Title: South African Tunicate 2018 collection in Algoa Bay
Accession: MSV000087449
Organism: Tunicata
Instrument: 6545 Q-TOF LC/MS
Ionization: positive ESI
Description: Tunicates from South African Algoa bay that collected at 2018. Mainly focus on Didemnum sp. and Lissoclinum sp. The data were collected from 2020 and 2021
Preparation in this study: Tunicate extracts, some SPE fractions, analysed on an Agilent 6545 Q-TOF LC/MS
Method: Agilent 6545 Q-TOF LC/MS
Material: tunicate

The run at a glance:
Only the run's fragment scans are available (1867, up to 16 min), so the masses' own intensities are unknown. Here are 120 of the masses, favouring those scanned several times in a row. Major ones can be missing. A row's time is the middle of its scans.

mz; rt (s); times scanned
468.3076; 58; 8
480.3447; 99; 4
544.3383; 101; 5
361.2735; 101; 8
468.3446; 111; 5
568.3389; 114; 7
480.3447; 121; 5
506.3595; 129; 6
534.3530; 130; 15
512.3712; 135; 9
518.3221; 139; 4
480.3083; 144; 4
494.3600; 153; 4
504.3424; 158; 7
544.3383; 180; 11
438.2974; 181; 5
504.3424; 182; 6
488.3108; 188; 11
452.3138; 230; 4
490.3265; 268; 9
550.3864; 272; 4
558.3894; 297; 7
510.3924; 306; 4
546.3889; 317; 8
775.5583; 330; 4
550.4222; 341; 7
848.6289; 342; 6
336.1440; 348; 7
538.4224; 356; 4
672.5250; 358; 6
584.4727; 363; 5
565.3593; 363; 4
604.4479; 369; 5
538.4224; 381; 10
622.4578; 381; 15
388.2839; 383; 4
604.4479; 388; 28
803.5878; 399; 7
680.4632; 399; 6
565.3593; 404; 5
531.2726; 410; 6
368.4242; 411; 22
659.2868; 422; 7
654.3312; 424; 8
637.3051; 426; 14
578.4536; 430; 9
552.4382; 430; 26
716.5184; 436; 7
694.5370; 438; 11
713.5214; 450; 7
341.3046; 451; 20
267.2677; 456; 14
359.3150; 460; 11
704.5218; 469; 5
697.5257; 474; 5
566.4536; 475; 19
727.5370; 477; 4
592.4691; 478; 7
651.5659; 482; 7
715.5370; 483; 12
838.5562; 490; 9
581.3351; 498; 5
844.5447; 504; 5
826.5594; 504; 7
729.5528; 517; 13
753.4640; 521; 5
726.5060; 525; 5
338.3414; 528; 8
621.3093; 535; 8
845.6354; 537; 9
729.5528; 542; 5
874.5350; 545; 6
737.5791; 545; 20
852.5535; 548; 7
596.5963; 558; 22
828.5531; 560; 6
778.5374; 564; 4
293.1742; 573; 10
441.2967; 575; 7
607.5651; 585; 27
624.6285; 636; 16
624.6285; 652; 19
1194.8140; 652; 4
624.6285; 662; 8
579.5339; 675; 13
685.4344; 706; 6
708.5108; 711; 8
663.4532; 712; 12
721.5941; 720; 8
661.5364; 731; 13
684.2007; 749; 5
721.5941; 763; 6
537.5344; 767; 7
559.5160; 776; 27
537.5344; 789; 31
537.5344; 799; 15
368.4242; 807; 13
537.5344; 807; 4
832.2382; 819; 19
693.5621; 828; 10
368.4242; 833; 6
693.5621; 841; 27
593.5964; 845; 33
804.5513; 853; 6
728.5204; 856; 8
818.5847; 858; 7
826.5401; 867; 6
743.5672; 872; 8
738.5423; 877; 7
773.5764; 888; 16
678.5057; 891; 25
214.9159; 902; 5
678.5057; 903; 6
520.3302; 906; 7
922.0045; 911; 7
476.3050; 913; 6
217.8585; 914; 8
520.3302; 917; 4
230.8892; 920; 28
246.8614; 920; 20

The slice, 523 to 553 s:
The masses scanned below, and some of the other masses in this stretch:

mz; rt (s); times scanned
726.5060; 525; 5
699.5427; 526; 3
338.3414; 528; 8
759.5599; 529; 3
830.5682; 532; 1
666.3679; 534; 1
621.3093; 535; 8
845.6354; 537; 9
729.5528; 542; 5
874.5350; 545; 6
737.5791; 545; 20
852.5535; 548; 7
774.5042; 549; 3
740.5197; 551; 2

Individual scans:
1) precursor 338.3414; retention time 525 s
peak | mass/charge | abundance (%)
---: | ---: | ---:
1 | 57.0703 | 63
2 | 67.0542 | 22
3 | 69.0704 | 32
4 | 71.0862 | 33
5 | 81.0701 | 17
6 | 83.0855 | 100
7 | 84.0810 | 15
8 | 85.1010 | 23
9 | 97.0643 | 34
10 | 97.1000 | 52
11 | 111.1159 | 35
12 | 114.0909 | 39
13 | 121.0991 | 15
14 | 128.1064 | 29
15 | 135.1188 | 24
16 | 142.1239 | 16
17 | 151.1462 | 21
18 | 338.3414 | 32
A weak lead: FA 22:1 amide, C22H43NO, [M+H]+.

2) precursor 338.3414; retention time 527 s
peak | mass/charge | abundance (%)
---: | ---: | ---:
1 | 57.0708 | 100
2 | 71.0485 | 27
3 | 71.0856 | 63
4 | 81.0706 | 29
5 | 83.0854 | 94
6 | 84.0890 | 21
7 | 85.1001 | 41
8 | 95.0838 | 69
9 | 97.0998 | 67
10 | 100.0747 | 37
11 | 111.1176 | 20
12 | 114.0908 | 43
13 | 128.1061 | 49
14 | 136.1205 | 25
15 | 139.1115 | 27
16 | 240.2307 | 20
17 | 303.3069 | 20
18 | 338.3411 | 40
A weak lead: FA 22:1 amide, C22H43NO, [M+H]+.

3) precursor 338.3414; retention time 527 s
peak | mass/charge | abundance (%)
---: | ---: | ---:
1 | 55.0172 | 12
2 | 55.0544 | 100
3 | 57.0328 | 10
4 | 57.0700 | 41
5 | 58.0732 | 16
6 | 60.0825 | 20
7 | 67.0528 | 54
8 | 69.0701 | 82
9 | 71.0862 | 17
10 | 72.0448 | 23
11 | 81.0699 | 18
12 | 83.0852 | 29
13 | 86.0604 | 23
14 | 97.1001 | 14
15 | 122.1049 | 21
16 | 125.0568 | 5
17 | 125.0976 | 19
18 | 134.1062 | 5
Likely formula C22H43NO ([M+H]+, ion C22H44NO+).

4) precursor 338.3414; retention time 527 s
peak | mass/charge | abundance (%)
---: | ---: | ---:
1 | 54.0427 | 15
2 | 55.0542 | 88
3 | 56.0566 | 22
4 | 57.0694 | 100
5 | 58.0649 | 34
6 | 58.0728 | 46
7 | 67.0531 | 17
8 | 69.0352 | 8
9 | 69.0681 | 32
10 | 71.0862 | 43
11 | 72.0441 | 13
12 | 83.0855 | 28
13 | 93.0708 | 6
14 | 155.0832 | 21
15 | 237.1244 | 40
Likely formula C22H43NO ([M+H]+, ion C22H44NO+).

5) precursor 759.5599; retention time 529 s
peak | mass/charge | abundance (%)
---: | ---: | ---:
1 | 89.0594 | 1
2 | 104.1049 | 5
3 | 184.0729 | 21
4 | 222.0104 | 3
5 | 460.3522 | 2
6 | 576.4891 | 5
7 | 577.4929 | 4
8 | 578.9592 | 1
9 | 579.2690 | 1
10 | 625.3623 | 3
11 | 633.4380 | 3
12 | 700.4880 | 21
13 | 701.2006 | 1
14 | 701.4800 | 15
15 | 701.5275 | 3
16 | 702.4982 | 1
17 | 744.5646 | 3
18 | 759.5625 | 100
Composition C39H81N2NaO8P+; not identified further. Class: Sphingolipids. This scan alone may not settle the call.

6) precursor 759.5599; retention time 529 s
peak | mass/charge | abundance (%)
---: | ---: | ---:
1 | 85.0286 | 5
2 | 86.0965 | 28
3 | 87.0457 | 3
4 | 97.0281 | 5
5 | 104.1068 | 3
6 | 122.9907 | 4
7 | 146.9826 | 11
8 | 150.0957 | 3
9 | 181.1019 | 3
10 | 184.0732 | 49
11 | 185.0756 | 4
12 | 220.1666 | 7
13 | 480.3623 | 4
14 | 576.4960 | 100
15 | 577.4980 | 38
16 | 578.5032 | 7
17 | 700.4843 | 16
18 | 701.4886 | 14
Losses from the precursor: C3H9N to 700.4843. A weak lead: SM 34:0;O4, C39H81N2O8P, [M+Na]+.

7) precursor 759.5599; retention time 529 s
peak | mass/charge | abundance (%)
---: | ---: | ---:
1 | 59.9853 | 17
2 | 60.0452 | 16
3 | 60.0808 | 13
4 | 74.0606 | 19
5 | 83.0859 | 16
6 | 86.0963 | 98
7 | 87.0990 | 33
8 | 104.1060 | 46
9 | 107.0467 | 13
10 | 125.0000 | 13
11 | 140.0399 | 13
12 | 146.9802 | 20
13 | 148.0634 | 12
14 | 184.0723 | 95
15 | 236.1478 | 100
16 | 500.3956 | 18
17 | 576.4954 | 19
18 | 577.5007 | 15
Composition C39H81N2NaO8P+; not identified further. This scan alone may not settle the call.

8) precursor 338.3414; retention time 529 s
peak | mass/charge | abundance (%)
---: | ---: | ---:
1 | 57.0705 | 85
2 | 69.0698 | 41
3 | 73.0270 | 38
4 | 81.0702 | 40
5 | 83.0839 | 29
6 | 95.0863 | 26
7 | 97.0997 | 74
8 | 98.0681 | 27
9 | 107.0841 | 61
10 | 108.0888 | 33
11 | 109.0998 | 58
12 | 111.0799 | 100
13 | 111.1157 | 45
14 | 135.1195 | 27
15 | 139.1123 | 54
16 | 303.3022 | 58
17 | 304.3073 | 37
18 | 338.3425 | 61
Likely formula C22H43NO ([M+H]+, ion C22H44NO+).

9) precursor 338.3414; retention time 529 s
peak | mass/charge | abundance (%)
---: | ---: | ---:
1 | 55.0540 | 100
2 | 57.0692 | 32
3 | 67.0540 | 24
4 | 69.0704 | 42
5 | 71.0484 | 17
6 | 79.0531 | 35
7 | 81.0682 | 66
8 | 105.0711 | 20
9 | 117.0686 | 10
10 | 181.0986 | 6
Composition C22H44NO+; not identified further. Class: Fatty Acyls.

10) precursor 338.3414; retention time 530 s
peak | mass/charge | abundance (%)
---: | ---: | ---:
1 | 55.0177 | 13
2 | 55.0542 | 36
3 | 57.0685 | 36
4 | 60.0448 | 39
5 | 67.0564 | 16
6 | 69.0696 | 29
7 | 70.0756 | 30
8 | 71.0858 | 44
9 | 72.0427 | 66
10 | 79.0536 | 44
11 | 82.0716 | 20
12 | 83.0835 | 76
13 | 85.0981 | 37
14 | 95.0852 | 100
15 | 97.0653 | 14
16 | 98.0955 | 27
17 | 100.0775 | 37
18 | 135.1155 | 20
Best ion formula, uncertain: C22H44NO+.

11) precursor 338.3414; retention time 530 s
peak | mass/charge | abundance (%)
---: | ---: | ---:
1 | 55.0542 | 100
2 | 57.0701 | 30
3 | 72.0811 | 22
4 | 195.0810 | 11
Composition C22H44NO+; not identified further.
Chance of each structure for C22H45NO2 [M+H-H2O]+:
N-(4-hydroxybutyl)octadecanamide, CCCCCCCCCCCCCCCCCC(=O)NCCCCO: 14%
other: 86%

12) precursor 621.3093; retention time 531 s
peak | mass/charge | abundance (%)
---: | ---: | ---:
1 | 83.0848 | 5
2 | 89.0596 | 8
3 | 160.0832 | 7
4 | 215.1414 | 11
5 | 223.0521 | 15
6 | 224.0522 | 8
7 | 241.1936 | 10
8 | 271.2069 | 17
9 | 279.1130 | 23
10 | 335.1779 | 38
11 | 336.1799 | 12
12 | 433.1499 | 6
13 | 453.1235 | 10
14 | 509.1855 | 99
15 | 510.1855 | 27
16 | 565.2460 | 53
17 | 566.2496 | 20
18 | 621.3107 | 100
Likely formula C33H50O7P2 ([M+H]+, ion C33H51O7P2+). Class: Benzene and substituted derivatives.
Chance of each structure for C33H50O7P2 [M+H]+:
CC(C)(C)c1ccc(OP2OCC3(CO2)COP(=O)(Oc2ccc(C(C)(C)C)cc2C(C)(C)C)OC3)c(C(C)(C)C)c1: 12%
CC(C)(C)c1ccc(OP2(=O)CC3(CO2)COP(=O)(Oc2ccc(C(C)(C)C)cc2C(C)(C)C)OC3)c(C(C)(C)C)c1 (in silico): 4%
CC(C)(C)c1ccc(OP2OCC3(CO2)COP(Oc2cc(O)c(C(C)(C)C)cc2C(C)(C)C)OC3)c(C(C)(C)C)c1 (in silico): 3%
other: 81%

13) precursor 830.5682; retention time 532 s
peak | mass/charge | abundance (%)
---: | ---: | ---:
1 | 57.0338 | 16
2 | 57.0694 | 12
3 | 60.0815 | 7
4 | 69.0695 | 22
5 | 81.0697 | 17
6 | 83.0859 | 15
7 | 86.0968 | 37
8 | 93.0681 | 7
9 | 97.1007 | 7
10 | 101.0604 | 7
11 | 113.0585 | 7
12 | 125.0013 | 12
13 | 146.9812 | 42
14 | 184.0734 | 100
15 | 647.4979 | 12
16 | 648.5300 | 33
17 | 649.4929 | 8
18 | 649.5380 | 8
Likely formula C48H80NO8P ([M+H]+, ion C48H81NO8P+). Class: Glycerophospholipids.

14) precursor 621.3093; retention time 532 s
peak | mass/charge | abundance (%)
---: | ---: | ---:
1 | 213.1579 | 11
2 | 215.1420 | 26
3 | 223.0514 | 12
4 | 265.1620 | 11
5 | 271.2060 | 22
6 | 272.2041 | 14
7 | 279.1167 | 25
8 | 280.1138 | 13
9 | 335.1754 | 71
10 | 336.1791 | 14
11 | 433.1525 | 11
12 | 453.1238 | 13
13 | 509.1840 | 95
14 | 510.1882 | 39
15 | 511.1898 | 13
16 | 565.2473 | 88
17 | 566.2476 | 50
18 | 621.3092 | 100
Losses from the precursor: C4H8 to 565.2473. Likely formula C33H50O7P2 ([M+H]+, ion C33H51O7P2+). This scan alone may not settle the call.
Chance of each structure for C33H50O7P2 [M+H]+:
CC(C)(C)c1ccc(OP2OCC3(CO2)COP(=O)(Oc2ccc(C(C)(C)C)cc2C(C)(C)C)OC3)c(C(C)(C)C)c1: 10%
CC(C)(C)c1ccc(OP2(=O)CC3(CO2)COP(=O)(Oc2ccc(C(C)(C)C)cc2C(C)(C)C)OC3)c(C(C)(C)C)c1 (in silico): 3%
other: 87%

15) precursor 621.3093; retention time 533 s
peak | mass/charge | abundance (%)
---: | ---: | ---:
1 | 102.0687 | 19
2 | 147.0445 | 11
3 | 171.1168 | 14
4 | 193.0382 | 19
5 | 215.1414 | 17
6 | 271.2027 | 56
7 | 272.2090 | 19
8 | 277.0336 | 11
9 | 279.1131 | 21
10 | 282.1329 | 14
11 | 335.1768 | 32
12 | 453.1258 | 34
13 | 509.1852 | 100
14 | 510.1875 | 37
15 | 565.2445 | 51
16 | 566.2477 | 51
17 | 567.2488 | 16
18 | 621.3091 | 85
Losses from the precursor: C4H8 to 565.2445. Likely formula C33H50O7P2 ([M+H]+, ion C33H51O7P2+). This scan alone may not settle the call.
Chance of each structure for C33H50O7P2 [M+H]+:
CC(C)(C)c1ccc(OP2OCC3(CO2)COP(=O)(Oc2ccc(C(C)(C)C)cc2C(C)(C)C)OC3)c(C(C)(C)C)c1: 10%
CC(C)(C)c1ccc(OP2(=O)CC3(CO2)COP(=O)(Oc2ccc(C(C)(C)C)cc2C(C)(C)C)OC3)c(C(C)(C)C)c1 (in silico): 3%
other: 87%

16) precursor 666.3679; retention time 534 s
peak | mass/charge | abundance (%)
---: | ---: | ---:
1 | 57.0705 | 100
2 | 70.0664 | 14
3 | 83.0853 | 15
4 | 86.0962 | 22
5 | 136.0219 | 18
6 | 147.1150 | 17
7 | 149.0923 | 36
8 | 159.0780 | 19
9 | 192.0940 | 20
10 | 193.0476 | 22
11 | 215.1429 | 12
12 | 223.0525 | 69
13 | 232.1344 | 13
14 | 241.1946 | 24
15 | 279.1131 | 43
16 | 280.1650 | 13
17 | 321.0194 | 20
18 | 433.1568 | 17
By mass alone: 86.0962 C5H12N+, 83.0853 C6H11+, 57.0705 C4H9+.

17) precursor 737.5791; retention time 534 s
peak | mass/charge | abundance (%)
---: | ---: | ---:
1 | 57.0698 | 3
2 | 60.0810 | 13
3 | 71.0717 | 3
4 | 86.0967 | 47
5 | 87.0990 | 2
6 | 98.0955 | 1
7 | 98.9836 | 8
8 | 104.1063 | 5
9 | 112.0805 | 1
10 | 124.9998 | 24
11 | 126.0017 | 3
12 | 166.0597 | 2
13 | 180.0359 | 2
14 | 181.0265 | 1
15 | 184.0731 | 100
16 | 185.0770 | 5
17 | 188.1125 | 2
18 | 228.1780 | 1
Likely the lipid PC 31:0 (C39H78NO8P, [M+NH4]+).

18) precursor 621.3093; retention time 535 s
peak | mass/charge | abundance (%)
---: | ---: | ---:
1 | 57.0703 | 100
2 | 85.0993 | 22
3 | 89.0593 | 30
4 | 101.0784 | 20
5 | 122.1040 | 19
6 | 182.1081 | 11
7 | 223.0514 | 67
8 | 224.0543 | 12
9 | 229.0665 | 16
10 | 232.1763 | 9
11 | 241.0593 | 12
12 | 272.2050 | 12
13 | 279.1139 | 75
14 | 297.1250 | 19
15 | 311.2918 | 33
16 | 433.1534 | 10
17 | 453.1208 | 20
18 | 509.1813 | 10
Likely formula C33H50O7P2 ([M+H]+, ion C33H51O7P2+). Class: Benzene and substituted derivatives.
Chance of each structure for C33H50O7P2 [M+H]+:
CC(C)(C)c1ccc(OP2OCC3(CO2)COP(=O)(Oc2ccc(C(C)(C)C)cc2C(C)(C)C)OC3)c(C(C)(C)C)c1: 10%
CC(C)(C)c1ccc(OP2OCC3(CO2)COP(Oc2ccc(C(C)(C)C)cc2C(C)(C)CO)OC3)c(C(C)(C)C)c1 (in silico): 5%
CC(C)(C)c1ccc(OP2OCC3(CO2)COP(Oc2c(O)cc(C(C)(C)C)cc2C(C)(C)C)OC3)c(C(C)(C)C)c1 (in silico): 3%
other: 82%

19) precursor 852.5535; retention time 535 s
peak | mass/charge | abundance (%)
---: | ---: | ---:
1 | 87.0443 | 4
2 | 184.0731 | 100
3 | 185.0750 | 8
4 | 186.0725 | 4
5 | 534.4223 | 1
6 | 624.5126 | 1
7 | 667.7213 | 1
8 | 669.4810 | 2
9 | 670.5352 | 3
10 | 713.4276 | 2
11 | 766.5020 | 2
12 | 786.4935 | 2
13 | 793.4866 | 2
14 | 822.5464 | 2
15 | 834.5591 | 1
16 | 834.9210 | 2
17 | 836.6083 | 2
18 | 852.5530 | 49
Best ion formula, uncertain: C48H80NNaO8P+. Class: Glycerophospholipids. Another ion of the same compound would help confirm this.

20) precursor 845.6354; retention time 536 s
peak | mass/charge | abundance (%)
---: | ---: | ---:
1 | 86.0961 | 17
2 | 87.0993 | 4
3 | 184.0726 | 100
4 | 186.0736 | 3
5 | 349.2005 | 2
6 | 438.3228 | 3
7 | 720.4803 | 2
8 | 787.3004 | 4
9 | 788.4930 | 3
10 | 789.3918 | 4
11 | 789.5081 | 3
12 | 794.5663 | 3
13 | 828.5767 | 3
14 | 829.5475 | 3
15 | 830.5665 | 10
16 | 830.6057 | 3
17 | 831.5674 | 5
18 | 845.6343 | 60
A weak lead: PC 38:3;O, C46H86NO9P, [M+NH4]+. This scan alone may not settle the call.

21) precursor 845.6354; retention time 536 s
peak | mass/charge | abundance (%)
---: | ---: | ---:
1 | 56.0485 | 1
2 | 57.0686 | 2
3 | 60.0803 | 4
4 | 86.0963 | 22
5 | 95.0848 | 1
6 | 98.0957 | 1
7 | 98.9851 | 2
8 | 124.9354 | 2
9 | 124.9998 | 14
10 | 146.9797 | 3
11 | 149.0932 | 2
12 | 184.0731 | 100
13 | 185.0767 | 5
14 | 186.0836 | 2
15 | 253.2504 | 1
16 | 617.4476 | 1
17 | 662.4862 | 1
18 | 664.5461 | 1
A weak lead: PC 38:3;O, C46H86NO9P, [M+NH4]+. This scan alone may not settle the call.

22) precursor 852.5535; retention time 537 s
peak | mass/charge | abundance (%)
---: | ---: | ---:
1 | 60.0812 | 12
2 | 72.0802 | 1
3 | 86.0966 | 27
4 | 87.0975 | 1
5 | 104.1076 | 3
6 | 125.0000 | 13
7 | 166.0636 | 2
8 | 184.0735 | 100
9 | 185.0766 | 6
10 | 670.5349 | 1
Best ion formula, uncertain: C48H80NNaO8P+. Another ion of the same compound would help confirm this.

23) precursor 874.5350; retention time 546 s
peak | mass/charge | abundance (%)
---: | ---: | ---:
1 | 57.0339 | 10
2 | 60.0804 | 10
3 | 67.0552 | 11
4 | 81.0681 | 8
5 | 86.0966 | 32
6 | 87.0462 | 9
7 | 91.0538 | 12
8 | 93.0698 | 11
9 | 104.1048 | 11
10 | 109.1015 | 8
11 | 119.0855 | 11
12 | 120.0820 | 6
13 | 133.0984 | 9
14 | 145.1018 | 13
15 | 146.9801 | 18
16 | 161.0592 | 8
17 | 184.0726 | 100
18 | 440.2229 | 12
Best ion formula, uncertain: C50H78NNaO8P+. Class: Glycerophospholipids. This scan alone may not settle the call.

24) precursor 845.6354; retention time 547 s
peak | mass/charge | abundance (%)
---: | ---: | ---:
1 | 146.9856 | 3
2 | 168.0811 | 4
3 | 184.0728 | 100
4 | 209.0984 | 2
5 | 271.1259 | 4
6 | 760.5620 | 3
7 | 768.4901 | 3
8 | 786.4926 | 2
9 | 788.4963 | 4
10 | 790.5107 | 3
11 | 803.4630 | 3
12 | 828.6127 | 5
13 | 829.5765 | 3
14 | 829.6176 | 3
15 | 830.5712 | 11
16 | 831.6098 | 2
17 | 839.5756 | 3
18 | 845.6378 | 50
Likely the lipid PC 38:3;O (C46H86NO9P, [M+NH4]+).

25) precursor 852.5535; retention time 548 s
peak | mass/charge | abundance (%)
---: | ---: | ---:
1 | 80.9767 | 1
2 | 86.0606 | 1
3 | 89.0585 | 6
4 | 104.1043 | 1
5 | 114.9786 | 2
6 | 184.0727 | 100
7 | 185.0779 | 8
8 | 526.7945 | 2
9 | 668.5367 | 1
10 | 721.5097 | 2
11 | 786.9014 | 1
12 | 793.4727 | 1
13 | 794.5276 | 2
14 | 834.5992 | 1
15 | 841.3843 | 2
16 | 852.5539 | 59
[M+H]+ of PC 42:11, C50H78NO8P (rule-based lipid annotation).

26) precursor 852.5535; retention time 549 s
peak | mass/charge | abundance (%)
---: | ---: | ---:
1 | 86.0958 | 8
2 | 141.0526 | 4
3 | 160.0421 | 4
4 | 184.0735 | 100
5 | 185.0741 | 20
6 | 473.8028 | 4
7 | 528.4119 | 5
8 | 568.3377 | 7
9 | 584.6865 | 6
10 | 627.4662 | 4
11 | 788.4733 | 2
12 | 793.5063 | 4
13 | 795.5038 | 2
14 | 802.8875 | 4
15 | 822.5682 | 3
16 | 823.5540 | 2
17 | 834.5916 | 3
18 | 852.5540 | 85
[M+H]+ of PC 42:11, C50H78NO8P (rule-based lipid annotation).

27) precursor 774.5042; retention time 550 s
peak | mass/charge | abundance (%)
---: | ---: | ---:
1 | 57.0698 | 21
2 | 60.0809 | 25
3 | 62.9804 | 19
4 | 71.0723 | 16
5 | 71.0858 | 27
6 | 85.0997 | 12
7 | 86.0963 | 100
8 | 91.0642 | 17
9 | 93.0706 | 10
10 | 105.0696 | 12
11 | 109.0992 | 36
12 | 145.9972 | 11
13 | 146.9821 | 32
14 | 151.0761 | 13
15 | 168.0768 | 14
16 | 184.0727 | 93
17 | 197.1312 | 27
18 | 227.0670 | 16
Best ion formula, uncertain: C42H74NNaO8P+. This scan alone may not settle the call.

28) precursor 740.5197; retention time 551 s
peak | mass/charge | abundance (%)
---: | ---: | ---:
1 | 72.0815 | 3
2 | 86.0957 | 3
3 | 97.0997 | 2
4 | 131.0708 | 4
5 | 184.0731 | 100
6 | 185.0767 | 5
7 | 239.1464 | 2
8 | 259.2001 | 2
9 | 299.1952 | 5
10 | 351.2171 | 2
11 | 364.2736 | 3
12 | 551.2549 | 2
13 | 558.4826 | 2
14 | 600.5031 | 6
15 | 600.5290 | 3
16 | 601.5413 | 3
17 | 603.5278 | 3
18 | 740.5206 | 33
Composition C41H75NO8P+; not identified further. Class: Glycerophospholipids.

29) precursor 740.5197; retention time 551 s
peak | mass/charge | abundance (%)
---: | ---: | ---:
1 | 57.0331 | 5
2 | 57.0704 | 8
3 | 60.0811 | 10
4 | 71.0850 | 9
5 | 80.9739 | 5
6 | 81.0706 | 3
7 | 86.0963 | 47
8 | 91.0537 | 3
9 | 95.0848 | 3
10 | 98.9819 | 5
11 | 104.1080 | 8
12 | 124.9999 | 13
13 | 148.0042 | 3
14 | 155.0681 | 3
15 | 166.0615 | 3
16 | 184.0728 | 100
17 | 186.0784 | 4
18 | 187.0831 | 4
Composition C41H75NO8P+; not identified further. Class: Glycerophospholipids.

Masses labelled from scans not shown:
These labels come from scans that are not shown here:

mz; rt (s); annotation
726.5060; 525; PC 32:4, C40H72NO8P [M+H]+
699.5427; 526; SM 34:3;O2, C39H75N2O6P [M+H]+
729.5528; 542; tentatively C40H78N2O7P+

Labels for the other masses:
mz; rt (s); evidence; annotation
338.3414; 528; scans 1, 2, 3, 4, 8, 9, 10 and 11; tentatively FA 22:1 amide, C22H43NO [M+H]+, usually a lab contaminant
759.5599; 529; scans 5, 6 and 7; tentatively SM 34:0;O4, C39H81N2O8P [M+Na]+
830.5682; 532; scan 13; probably C48H80NO8P [M+H]+
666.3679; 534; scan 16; unknown
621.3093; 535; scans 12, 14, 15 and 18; probably C33H50O7P2 [M+H]+
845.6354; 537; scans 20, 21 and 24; likely PC 38:3;O, C46H86NO9P [M+NH4]+
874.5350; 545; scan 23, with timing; probably [M+Na]+ of the molecule that gives 852.5535 (PC 42:11)
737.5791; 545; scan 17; likely PC 31:0, C39H78NO8P [M+NH4]+
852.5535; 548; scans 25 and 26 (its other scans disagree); PC 42:11, C50H78NO8P [M+H]+
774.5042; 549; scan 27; tentatively C42H74NNaO8P+
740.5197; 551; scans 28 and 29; C41H75NO8P+

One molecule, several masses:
- At 548 s, 2 masses probably come from one molecule, PC 42:11 (C50H78NO8P): 852.5535 [M+H]+ and 874.5350 [M+Na]+.